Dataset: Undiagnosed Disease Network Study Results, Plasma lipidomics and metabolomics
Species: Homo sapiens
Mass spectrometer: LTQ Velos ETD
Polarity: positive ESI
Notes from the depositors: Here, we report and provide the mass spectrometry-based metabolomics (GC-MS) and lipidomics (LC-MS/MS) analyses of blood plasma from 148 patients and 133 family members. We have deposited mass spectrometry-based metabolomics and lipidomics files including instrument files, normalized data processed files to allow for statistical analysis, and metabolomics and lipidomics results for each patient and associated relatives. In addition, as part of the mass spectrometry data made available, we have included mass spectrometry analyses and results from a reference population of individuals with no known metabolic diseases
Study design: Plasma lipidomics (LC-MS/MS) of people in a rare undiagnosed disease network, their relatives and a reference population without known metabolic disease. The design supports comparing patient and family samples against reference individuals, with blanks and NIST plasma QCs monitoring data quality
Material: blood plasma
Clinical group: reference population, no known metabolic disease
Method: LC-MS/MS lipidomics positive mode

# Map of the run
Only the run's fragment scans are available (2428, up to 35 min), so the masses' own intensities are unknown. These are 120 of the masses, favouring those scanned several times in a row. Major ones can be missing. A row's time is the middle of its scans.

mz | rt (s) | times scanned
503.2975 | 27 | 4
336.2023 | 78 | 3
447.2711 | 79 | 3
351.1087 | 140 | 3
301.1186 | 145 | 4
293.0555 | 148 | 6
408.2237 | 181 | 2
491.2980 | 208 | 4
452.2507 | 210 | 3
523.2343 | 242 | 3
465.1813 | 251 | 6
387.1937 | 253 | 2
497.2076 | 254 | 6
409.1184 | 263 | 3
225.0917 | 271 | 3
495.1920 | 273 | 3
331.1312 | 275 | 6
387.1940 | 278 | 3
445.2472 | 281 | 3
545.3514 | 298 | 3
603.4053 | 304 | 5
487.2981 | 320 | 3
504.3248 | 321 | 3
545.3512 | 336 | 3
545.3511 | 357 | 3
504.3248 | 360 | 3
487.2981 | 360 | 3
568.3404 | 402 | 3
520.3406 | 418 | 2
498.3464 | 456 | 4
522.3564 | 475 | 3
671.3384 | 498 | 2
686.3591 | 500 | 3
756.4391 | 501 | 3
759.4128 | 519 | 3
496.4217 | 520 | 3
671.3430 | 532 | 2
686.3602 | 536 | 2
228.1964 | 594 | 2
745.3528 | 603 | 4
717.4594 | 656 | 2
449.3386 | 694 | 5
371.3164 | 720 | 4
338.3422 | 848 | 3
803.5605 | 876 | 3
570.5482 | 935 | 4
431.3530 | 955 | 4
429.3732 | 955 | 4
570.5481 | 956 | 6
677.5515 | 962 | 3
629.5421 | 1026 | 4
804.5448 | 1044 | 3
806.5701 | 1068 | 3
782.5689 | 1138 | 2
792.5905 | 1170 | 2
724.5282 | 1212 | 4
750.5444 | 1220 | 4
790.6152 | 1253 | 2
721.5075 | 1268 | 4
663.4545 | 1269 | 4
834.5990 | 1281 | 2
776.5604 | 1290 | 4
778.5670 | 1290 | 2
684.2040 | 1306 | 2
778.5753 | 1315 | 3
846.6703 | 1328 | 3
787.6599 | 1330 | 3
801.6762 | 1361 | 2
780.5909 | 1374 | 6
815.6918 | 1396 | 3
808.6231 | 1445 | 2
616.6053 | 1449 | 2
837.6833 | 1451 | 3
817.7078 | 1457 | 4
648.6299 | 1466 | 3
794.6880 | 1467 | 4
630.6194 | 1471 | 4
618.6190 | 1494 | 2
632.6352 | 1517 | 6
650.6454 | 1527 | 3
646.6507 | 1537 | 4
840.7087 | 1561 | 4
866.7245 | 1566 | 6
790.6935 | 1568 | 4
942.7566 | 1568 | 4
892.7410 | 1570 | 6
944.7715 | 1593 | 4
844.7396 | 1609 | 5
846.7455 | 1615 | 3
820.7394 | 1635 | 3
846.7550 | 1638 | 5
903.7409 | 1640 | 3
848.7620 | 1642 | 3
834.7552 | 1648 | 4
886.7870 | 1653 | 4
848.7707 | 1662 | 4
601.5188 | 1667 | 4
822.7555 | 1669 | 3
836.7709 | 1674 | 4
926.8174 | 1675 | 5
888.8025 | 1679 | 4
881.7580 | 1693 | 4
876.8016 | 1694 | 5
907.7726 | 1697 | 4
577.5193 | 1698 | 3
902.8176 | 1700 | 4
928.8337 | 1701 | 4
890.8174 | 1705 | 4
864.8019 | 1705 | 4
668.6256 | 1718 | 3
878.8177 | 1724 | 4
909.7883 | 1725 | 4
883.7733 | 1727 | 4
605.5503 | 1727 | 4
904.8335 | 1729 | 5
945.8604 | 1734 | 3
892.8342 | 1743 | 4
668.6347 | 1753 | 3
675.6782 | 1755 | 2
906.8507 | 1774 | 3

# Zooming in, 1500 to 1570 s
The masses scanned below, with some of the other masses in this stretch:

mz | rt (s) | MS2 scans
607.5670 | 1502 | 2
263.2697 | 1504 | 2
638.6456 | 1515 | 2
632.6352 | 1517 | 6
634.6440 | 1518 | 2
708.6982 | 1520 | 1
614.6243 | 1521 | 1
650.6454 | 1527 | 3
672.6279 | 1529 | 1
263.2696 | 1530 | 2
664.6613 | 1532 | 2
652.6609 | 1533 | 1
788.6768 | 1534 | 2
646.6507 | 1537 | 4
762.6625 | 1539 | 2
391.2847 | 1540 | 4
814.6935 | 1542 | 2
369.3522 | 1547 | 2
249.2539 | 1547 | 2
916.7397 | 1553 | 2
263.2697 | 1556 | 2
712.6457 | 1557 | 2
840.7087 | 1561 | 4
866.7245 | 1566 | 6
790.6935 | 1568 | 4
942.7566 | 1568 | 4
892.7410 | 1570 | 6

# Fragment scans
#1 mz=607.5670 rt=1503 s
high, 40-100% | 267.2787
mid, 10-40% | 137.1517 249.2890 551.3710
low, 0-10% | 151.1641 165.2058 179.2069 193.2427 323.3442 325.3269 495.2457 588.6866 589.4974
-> Composition C39H75O4+; not identified further. This scan alone may not settle the call.

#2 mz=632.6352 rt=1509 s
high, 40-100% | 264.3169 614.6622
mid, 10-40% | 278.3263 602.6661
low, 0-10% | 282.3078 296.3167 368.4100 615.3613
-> Composition C42H82NO2+; not identified further. This scan alone may not settle the call. Some main peaks are unassigned, so the spectrum may be mixed.

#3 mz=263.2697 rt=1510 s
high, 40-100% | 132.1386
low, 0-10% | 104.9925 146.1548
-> Ion formula probably C14H35N2O2+.
Peak formulas, by exact mass: 132.1386 C7H18NO+ (loss of C7H17NO)

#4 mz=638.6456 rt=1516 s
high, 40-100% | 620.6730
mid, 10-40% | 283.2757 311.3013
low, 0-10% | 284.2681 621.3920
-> Composition C41H84NO3+; not identified further. This scan alone may not settle the call. Some main peaks are unassigned, so the spectrum may be mixed.

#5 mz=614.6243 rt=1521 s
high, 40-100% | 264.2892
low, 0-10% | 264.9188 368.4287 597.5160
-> Ion formula probably C42H80NO+. This scan alone may not settle the call. Some main peaks are unassigned, so the spectrum may be mixed.

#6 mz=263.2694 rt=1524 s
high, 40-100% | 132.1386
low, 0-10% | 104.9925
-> Ion formula probably C14H35N2O2+.
Peak formulas, by exact mass: 132.1386 C7H18NO+ (loss of C7H17NO)

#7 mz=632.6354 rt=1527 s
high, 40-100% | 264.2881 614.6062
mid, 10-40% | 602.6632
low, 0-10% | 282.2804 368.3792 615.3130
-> Ion formula probably C42H82NO2+. This scan alone may not settle the call. Some main peaks are unassigned, so the spectrum may be mixed.

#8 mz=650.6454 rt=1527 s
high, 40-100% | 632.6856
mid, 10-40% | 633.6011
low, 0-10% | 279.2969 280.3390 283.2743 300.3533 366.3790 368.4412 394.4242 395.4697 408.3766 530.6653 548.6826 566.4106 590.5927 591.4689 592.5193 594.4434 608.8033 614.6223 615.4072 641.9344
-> Composition C42H84NO3+; not identified further. This scan alone may not settle the call.

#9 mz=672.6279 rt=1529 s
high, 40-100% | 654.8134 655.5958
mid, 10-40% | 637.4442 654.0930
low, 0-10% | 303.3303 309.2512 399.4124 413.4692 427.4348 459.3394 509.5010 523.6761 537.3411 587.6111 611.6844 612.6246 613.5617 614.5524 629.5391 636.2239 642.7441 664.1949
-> Ion formula probably C42H83NNaO3+. This ion alone may not settle the call.

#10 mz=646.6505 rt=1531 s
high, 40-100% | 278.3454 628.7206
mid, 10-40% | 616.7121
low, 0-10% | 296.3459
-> Composition C43H84NO2+; not identified further. This scan alone may not settle the call. Some main peaks are unassigned, so the spectrum may be mixed.

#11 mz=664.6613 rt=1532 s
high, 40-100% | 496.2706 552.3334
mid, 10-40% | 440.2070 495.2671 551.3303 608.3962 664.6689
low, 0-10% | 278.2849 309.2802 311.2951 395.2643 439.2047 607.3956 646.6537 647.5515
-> Ion formula probably C43H86NO3+. Some main peaks are unassigned, so the spectrum may be mixed.

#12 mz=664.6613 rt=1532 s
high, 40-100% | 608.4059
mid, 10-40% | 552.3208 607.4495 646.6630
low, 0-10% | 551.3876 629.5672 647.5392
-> Composition C43H86NO3+; not identified further. Some main peaks are unassigned, so the spectrum may be mixed.

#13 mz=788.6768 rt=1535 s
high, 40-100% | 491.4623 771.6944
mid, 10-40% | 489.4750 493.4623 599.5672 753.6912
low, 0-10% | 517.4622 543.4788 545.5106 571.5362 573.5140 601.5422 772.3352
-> Composition C49H90NO6+; not identified further. This scan alone may not settle the call.

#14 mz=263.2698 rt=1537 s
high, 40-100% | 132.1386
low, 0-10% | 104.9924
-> Ion formula probably C14H35N2O2+.
Peak formulas, by exact mass: 132.1386 C7H18NO+ (loss of C7H17NO)

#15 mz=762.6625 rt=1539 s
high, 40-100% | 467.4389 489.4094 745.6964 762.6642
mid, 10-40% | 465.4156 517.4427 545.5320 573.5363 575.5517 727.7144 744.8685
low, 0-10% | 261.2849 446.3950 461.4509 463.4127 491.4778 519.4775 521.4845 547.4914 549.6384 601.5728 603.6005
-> Composition C47H88NO6+; not identified further. This scan alone may not settle the call. Some main peaks are unassigned, so the spectrum may be mixed.

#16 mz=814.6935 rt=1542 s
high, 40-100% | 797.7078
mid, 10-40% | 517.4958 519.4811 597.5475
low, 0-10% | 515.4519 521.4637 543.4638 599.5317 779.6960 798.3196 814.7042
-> Ion formula probably C51H92NO6+. This scan alone may not settle the call. Some main peaks are unassigned, so the spectrum may be mixed.

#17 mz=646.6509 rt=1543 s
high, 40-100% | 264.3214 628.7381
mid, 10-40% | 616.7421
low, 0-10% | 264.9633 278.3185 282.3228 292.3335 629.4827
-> Likely inorganic or metal-containing ion. This scan alone may not settle the call.

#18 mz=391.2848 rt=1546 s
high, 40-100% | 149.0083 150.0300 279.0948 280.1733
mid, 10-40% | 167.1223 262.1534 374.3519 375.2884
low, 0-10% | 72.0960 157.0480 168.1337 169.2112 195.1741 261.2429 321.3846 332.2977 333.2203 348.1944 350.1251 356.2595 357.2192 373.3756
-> Ion formula probably C24H39O4+. Some main peaks are unassigned, so the spectrum may be mixed.

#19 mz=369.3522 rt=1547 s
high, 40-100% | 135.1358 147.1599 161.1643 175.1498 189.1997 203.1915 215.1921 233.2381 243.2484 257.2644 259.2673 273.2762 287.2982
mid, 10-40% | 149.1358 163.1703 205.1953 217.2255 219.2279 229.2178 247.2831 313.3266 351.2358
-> Ion formula probably C27H45+. This scan alone may not settle the call. Some main peaks are unassigned, so the spectrum may be mixed.

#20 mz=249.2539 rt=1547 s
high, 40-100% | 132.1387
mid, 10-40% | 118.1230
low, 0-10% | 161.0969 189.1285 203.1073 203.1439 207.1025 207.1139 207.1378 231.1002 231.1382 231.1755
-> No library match. No confident formula. By mass alone: 132.1387 C7H18NO+, 118.1230 C6H16NO+.

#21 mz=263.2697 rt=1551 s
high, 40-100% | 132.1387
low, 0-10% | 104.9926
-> Ion formula probably C14H35N2O2+.
Peak formulas, by exact mass: 132.1387 C7H18NO+ (loss of C7H17NO)

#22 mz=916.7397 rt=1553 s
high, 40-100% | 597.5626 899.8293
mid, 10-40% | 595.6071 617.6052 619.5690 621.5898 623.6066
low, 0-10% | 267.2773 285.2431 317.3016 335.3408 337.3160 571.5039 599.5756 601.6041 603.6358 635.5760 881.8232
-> Ion formula probably C59H98NO6+.
Peak formulas, by exact mass: 595.6071 C42H77N+• | 597.5626 C41H73O2+ | 599.5756 C41H75O2+ | 617.6052 C45H77+ | 619.5690 C40H75O4+

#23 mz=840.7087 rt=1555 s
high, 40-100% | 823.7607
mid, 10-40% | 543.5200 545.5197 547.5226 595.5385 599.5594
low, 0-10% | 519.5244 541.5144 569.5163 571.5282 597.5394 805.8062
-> Composition C53H94NO6+; not identified further. This scan alone may not settle the call. Some main peaks are unassigned, so the spectrum may be mixed.

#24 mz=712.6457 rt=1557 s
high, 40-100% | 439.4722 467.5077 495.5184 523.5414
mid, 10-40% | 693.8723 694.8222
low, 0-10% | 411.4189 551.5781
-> Ion formula probably C43H86NO6+. This scan alone may not settle the call.

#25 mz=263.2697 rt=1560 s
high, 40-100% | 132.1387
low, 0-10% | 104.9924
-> Ion formula probably C14H35N2O2+.
Peak formulas, by exact mass: 132.1387 C7H18NO+ (loss of C7H17NO)

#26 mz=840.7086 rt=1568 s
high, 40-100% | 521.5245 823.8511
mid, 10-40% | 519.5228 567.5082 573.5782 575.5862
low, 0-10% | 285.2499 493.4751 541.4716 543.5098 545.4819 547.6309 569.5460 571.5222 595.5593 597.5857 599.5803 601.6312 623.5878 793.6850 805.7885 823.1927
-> Ion formula probably C53H94NO6+.

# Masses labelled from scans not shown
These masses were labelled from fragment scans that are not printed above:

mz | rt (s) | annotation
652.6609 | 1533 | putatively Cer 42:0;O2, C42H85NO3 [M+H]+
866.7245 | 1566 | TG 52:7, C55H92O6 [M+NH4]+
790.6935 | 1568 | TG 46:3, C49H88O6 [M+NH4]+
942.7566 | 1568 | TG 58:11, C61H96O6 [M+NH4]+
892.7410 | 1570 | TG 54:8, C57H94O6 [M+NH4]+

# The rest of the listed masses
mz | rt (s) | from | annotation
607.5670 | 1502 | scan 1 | probably C39H75O4+
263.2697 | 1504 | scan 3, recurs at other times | tentatively C14H35N2O2+ (perhaps background, or a peak's tail)
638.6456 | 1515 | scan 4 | probably C41H84NO3+ (the spectrum may be mixed)
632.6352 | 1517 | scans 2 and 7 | probably C42H82NO2+ (the spectrum may be mixed)
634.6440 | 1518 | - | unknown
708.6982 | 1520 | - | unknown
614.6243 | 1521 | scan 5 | tentatively C42H80NO+ (the spectrum may be mixed)
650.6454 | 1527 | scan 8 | probably C42H84NO3+
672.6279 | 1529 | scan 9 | tentatively C42H83NNaO3+
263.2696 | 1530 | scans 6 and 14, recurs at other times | tentatively C14H35N2O2+ (perhaps background, or a peak's tail)
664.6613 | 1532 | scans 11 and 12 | tentatively C43H86NO3+ (the spectrum may be mixed)
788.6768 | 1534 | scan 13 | probably C49H90NO6+
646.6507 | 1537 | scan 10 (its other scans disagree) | probably C43H84NO2+ (the spectrum may be mixed)
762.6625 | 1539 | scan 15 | probably C47H88NO6+ (the spectrum may be mixed)
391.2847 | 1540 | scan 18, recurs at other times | tentatively C24H39O4+ (the spectrum may be mixed) (perhaps background, or a peak's tail)
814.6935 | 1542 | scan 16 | tentatively C51H92NO6+ (the spectrum may be mixed)
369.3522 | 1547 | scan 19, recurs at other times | tentatively C27H45+ (the spectrum may be mixed) (perhaps background, or a peak's tail)
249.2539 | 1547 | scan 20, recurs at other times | unknown (perhaps background, or a peak's tail)
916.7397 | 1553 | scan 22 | tentatively C59H98NO6+
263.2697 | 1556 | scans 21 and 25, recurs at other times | tentatively C14H35N2O2+ (perhaps background, or a peak's tail)
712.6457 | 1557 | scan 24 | tentatively C43H86NO6+
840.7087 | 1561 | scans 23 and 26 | probably C53H94NO6+ (the spectrum may be mixed)